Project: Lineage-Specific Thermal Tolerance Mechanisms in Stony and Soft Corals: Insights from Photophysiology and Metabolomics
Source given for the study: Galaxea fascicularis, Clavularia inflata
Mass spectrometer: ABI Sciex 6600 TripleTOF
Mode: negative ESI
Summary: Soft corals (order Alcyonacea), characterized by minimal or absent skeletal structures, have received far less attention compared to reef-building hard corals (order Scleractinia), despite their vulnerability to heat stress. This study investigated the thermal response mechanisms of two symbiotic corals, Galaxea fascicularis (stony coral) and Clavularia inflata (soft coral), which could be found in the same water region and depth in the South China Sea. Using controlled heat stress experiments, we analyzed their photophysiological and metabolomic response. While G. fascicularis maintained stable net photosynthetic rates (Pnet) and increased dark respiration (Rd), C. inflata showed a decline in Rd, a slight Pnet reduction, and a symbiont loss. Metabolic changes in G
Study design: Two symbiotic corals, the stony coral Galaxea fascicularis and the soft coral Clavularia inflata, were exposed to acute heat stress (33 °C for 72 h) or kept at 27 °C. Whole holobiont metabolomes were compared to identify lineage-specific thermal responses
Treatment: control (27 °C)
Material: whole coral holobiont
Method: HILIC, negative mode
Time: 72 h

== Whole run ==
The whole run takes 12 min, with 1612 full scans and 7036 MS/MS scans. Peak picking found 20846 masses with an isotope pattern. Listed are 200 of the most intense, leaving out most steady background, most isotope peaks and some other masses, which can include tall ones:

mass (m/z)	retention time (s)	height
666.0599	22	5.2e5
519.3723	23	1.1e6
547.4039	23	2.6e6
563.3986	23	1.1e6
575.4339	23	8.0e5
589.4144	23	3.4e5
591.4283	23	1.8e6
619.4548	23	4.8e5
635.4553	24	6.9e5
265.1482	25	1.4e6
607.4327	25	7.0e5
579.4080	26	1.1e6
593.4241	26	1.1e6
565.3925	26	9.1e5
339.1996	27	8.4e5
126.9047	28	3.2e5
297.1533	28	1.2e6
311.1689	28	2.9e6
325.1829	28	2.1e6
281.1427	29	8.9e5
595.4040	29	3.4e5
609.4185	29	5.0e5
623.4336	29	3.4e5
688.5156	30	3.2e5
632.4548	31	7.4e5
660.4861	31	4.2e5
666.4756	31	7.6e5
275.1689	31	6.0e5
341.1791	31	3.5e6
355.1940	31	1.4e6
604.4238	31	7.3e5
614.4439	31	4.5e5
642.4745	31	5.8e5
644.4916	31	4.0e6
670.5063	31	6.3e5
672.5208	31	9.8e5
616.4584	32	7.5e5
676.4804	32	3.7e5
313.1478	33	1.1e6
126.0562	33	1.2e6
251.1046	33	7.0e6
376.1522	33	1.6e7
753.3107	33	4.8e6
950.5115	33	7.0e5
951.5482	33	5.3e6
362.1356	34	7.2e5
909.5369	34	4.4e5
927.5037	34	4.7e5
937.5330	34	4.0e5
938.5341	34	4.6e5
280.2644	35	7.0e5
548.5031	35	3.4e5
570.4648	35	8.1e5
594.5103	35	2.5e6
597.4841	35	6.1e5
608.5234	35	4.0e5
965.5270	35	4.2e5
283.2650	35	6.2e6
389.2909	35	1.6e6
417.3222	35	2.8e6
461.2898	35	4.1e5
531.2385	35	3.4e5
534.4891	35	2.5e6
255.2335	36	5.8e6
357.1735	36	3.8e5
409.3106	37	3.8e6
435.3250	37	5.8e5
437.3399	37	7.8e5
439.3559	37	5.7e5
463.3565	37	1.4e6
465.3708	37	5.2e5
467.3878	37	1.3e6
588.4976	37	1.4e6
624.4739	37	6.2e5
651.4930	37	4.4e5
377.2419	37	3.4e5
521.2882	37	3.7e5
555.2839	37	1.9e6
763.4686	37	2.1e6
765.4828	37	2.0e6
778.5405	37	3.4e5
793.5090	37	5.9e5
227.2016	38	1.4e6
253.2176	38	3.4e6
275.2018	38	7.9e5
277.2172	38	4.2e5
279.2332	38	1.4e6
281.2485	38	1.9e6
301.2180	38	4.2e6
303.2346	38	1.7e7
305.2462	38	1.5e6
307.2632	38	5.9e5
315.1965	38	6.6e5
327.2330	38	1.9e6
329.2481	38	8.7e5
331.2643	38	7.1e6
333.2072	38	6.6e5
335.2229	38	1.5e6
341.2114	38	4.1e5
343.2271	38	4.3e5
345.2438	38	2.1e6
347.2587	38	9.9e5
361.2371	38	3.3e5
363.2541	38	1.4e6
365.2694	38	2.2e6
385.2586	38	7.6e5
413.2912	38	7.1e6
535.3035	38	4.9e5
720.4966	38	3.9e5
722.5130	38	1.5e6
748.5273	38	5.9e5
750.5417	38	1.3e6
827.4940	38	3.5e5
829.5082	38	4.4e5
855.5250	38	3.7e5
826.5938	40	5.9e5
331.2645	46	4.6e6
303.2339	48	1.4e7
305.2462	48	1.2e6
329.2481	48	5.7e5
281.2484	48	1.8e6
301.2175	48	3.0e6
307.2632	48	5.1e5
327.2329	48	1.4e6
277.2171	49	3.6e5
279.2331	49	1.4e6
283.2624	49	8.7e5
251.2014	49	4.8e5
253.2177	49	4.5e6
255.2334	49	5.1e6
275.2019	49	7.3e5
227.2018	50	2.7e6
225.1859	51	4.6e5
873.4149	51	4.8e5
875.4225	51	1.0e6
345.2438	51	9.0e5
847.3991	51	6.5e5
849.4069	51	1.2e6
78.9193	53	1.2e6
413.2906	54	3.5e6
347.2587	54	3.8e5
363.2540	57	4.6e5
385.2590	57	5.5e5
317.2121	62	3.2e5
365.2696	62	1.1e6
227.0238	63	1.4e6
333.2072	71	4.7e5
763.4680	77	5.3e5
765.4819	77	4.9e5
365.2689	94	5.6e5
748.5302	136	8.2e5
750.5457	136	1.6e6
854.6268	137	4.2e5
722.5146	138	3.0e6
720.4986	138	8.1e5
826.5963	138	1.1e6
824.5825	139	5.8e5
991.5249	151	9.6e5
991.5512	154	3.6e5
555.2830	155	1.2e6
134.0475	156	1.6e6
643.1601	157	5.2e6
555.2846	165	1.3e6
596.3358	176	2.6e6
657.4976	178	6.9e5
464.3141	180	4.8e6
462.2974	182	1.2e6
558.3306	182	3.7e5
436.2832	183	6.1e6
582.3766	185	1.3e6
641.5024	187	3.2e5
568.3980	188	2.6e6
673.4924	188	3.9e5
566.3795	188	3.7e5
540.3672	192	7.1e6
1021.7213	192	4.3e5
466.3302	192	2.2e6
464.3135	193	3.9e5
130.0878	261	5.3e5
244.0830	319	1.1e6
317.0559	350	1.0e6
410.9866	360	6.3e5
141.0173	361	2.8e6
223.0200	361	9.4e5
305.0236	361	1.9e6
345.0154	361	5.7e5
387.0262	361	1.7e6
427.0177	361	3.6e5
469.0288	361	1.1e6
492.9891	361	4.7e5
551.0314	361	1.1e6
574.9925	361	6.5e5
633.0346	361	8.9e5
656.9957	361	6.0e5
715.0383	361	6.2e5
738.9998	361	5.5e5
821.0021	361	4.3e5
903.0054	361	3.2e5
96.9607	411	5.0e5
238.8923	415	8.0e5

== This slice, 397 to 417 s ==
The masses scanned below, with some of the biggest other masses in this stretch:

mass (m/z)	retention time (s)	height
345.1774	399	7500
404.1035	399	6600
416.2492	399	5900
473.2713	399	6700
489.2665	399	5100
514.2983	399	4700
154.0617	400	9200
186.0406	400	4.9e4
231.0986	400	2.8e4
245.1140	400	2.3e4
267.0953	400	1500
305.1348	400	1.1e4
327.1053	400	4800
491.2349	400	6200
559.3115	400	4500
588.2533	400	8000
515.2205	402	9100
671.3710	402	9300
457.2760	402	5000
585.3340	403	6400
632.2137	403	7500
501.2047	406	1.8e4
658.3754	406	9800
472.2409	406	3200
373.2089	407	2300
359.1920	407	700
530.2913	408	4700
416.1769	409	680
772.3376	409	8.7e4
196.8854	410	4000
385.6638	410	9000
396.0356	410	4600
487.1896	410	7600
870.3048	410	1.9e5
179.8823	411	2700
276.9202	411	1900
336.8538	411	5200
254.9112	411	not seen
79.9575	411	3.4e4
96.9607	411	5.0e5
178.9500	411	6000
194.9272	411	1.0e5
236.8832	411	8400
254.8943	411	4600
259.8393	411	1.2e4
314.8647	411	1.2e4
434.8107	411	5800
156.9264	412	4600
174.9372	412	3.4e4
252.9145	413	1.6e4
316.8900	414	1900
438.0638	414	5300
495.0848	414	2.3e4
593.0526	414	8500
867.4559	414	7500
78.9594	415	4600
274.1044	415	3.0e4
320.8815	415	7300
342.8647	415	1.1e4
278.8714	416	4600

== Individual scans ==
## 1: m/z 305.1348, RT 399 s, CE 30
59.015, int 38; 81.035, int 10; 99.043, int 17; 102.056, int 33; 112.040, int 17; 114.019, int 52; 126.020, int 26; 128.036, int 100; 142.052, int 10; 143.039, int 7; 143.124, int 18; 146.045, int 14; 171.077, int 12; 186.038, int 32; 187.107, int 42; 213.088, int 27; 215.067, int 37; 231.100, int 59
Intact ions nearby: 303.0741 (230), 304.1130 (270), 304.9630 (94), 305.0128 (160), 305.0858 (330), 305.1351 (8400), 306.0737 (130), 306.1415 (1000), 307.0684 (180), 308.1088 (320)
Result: Ion formula probably C12H21N2O7-. This ion alone may not settle the call.
Peak assignments:
  59.015 C2H3O2-
  81.035 C5H5O-
  102.056 C4H8NO2-
  112.040 C5H6NO2- (C7H15NO5 lost)
  114.019 C4H4NO3- (C8H17NO4 lost)
  126.020 C5H4NO3- (C7H17NO4 lost)
  128.036 C5H6NO3- (C7H15NO4 lost)
  171.077 C7H11N2O3- (C5H10O4 lost)
  213.088 C9H13N2O4- (C3H8O3 lost)
  215.067 C8H11N2O5- (C4H10O2 lost)

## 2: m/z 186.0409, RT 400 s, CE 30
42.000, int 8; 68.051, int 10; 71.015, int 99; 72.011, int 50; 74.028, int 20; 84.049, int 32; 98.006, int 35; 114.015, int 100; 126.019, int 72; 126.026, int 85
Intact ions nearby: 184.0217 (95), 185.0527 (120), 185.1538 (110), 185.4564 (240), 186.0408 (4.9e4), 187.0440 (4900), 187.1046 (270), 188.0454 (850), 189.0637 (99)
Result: Ion formula probably C7H8NO5-. Some main peaks are unassigned, so the spectrum may be mixed.

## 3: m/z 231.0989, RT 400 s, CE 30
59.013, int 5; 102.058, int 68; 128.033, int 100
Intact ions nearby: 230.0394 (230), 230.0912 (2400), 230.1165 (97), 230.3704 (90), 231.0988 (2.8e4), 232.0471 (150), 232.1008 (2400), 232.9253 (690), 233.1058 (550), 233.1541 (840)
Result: Ion formula probably C9H15N2O5-. This scan alone may not settle the call. Some main peaks are unassigned, so the spectrum may be mixed.

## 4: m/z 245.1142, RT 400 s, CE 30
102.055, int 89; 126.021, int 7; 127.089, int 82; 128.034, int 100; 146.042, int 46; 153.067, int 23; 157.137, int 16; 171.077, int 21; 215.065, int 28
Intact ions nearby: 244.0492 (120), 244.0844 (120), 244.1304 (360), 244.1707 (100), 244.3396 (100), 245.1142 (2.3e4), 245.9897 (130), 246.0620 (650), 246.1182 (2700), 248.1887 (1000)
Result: Elutes with scan 1, and the two masses fit one molecule, C10H18N2O5, as [M+CH3COO]- there and [M-H]- here. So this ion is probably C10H17N2O5-.
Peak assignments:
  102.055 C4H8NO2- (C6H9NO3 lost)
  128.034 C5H6NO3- (C5H11NO2 lost)
  153.067 C7H9N2O2- (C3H8O3 lost)
  171.077 C7H11N2O3- (C3H6O2 lost)

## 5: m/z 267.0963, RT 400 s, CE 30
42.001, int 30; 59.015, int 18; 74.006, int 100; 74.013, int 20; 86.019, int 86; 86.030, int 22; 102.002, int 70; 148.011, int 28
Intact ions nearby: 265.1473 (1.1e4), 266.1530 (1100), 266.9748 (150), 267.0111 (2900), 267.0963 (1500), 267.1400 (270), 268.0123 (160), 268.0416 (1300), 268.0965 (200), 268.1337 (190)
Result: Comes out with scan 1, and the two masses fit one molecule, C10H18N2O5, as [M+CH3COO]- there and [M+Na-2H]- here. That would make the ion C10H16N2NaO5-.

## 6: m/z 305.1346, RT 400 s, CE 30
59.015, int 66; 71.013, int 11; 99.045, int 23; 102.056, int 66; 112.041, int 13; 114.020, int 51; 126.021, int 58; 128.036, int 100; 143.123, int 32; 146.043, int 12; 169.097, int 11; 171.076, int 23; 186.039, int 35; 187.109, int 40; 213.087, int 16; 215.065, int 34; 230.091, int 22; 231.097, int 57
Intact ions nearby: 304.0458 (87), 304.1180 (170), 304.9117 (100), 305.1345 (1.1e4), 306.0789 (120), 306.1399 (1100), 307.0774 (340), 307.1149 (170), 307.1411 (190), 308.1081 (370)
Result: Neutral losses: C8H13NO5 to 102.056. Small ions: 128.036 C5H6NO3-, 114.020 C4H4NO3-, 112.041 C5H6NO2-, 102.056 C4H8NO2-, 99.045 C5H7O2-, 71.013 C3H3O2-.

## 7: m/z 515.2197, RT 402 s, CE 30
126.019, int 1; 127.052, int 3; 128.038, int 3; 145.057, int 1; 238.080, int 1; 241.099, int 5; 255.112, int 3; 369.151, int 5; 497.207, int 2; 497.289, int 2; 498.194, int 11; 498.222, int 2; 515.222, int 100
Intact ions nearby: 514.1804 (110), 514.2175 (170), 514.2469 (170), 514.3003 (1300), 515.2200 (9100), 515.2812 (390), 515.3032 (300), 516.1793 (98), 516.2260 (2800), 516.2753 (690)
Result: Ranked ion formulas (unconfirmed): C30H31N2O6- 0.29; C27H35N2O6S- 0.16. Neutral losses: NH3 to 498.194, H2O to 497.207. Small ions: 126.019 C5H4NO3-.

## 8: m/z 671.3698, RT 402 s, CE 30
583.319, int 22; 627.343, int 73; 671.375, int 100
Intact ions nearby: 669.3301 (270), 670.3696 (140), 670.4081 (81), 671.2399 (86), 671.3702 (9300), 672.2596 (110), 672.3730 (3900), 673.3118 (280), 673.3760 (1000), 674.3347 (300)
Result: Ranked ion formulas (unconfirmed): C38H56O8P- 0.31; C32H55N4O9S- 0.08.

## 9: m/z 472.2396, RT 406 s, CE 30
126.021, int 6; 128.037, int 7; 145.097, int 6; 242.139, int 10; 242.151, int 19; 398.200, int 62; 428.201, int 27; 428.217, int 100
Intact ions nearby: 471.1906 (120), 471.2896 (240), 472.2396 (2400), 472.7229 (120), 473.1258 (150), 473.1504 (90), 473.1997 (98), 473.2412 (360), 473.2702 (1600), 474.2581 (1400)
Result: Ion formula probably C20H34N5O8-.

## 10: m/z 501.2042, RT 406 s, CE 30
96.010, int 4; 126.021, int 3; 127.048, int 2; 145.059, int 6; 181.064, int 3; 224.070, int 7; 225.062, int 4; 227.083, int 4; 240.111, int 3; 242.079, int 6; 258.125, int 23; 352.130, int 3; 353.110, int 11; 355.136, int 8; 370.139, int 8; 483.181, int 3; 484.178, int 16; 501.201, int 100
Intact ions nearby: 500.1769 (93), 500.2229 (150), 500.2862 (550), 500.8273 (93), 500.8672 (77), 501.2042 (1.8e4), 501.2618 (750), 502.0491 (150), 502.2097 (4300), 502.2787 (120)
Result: Neutral losses: NH3 to 484.178. Small ions: 96.010 C4H2NO2-.

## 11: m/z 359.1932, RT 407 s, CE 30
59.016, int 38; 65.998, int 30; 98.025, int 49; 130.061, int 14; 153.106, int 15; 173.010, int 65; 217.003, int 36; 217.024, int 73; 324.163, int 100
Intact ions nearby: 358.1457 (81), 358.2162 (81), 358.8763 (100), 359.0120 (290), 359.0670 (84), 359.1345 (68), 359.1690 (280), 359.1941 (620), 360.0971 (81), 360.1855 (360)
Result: Small ions: 98.025 C4H4NO2-. The spectrum may be mixed.

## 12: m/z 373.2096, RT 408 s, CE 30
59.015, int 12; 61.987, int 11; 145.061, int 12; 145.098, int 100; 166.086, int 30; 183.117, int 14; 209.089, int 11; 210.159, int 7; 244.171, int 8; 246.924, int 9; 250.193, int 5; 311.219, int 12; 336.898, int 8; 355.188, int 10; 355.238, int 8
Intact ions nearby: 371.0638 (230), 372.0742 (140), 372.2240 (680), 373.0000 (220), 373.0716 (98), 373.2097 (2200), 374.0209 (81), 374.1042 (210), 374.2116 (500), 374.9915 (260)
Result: Ion formula probably C16H29N4O6-.
Peak assignments:
  145.061 C5H9N2O3-
  145.098 C6H13N2O2-
  166.086 C7H10N4O-•
  209.089 C5H13N4O5- (C11H16O lost)
  250.193 C14H24N3O- (C2H5NO5 lost)

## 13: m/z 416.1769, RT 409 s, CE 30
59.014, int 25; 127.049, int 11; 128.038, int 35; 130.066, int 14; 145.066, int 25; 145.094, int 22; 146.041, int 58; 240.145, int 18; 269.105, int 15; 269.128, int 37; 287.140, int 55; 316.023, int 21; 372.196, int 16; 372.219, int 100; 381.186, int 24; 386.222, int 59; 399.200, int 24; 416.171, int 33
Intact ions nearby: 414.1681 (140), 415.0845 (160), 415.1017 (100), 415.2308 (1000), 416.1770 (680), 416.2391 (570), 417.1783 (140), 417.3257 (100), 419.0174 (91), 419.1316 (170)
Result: Neutral losses: C6H8O6 to 240.145. Small ions: 130.066 C9H8N-, 59.014 C2H3O2-.

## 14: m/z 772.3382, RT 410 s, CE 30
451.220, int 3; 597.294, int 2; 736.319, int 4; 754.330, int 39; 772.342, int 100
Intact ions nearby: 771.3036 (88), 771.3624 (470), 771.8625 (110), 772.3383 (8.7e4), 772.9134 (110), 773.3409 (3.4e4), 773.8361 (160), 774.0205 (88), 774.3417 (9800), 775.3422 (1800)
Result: Neutral losses: H2O to 754.330, 2 H2O to 736.319.

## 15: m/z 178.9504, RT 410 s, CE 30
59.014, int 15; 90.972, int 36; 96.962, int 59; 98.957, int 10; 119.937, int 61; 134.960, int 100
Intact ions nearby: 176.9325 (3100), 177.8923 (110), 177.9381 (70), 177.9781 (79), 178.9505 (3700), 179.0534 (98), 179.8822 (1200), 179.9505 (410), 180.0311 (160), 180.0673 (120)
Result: Likely inorganic or metal-containing ion.

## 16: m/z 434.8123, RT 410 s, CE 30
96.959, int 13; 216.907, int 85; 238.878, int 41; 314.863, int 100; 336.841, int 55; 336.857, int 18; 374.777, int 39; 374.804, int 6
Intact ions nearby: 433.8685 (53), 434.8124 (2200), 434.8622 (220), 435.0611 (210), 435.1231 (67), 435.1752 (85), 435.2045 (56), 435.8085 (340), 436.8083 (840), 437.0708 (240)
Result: Likely inorganic or metal-containing ion.

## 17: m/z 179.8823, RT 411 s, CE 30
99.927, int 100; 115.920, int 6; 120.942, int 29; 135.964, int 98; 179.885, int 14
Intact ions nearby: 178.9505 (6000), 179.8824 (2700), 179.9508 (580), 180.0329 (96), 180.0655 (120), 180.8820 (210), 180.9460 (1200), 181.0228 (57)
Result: Likely inorganic or metal-containing ion.

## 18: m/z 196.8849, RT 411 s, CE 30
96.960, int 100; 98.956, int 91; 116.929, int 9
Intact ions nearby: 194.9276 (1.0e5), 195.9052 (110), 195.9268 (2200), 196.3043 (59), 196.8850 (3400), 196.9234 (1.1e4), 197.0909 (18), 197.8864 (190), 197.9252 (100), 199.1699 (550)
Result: Likely inorganic or metal-containing ion. The spectrum may be mixed.

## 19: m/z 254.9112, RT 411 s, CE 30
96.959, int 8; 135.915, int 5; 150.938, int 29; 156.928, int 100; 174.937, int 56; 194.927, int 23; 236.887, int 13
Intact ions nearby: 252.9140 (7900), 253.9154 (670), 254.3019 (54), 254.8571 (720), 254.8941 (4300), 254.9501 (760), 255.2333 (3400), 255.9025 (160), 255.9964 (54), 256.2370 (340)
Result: Likely inorganic or metal-containing ion.

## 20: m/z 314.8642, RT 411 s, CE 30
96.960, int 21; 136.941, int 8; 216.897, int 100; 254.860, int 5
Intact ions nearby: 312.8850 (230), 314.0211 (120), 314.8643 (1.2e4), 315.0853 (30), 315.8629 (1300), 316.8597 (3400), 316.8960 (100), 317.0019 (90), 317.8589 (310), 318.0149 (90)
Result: Likely inorganic or metal-containing ion.

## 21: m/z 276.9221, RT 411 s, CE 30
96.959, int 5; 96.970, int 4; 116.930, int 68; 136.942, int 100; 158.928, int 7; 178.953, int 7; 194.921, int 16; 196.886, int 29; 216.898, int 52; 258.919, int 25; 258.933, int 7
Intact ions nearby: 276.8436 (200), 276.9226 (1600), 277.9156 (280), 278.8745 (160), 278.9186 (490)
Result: Likely inorganic or metal-containing ion.

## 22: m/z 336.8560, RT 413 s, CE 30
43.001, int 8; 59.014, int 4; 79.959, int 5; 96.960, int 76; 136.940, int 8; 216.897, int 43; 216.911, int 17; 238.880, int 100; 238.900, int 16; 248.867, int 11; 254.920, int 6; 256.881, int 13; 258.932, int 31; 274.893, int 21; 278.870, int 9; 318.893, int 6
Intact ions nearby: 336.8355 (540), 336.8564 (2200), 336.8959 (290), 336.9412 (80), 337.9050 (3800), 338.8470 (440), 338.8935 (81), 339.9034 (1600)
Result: Likely inorganic or metal-containing ion.

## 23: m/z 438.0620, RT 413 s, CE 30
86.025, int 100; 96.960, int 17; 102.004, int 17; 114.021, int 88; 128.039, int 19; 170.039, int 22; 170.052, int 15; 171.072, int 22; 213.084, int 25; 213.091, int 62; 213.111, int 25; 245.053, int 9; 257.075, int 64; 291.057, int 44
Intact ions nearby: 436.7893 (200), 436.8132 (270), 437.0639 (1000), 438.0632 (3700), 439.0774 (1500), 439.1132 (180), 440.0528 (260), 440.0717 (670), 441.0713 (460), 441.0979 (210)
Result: Ranked ion formulas (unconfirmed): C17H16N3O9S- 0.15. Small ions: 114.021 C4H4NO3-, 86.025 C3H4NO2-.

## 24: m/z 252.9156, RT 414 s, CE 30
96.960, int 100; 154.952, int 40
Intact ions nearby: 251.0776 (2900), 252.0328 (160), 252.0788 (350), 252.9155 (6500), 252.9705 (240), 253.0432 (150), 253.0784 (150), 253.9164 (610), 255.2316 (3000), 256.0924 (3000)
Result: Likely inorganic or metal-containing ion. This scan alone may not settle the call.

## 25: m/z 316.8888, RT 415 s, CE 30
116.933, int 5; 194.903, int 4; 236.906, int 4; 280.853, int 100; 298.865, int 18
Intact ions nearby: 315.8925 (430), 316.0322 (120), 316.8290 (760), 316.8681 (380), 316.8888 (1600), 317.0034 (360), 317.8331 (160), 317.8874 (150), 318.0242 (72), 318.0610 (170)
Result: Likely inorganic or metal-containing ion. The spectrum may be mixed.

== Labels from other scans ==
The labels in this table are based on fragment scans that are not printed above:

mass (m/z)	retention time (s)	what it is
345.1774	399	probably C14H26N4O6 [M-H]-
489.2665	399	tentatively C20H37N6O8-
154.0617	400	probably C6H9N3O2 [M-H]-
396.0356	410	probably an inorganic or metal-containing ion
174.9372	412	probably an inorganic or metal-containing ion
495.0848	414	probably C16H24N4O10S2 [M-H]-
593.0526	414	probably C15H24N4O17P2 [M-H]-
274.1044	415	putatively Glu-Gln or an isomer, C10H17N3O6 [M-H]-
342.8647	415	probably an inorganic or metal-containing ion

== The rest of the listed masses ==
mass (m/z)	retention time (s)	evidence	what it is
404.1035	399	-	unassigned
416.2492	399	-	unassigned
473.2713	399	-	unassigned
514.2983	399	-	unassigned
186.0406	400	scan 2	tentatively C7H8NO5- (the spectrum may be mixed)
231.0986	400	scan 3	tentatively C9H15N2O5- (the spectrum may be mixed), which with 245.1140 and 267.0953 fits [M+HCOO]- of C8H14N2O3
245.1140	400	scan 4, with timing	probably [M+CH3COO]- of the molecule that gives 231.0986 (tentatively C8H14N2O3)
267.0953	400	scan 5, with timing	probably [M-H+CH3COONa]- of the molecule that gives 231.0986 (tentatively C8H14N2O3)
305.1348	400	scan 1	tentatively C12H21N2O7-, which with 491.2349 fits [M+CH3COO]- of C10H18N2O5
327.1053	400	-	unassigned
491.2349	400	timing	probably [2M-H]- of the molecule that gives 305.1348 (tentatively C10H18N2O5)
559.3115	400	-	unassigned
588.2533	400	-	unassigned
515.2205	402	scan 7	unassigned
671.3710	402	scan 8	unassigned
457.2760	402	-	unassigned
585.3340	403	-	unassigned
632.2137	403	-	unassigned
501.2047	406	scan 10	unassigned
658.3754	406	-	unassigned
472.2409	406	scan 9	tentatively C20H34N5O8-
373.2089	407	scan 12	tentatively C16H29N4O6-
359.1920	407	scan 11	unassigned
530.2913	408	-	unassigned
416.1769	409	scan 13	unassigned
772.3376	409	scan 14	unassigned
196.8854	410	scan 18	probably an inorganic or metal-containing ion
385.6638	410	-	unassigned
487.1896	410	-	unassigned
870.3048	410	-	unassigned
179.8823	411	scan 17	probably an inorganic or metal-containing ion
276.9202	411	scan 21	probably an inorganic or metal-containing ion
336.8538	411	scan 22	probably an inorganic or metal-containing ion
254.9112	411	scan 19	probably an inorganic or metal-containing ion (not in the survey scan, so doubtful)
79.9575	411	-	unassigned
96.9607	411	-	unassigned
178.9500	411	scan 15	probably an inorganic or metal-containing ion
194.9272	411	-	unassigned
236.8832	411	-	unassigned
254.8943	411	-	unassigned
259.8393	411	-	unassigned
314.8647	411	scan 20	probably an inorganic or metal-containing ion
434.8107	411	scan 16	probably an inorganic or metal-containing ion
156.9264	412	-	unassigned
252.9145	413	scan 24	probably an inorganic or metal-containing ion
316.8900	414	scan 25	probably an inorganic or metal-containing ion
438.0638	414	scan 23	unassigned
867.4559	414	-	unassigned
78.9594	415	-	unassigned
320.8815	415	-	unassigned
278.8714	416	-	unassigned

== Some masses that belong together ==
- At 400 s, 3 masses probably come from one molecule, C8H14N2O3: 231.0986 [M+HCOO]-, 245.1140 [M+CH3COO]- and 267.0953 [M-H+CH3COONa]-.
- At 400 s, 2 masses probably come from one molecule, C10H18N2O5: 305.1348 [M+CH3COO]- and 491.2349 [2M-H]-.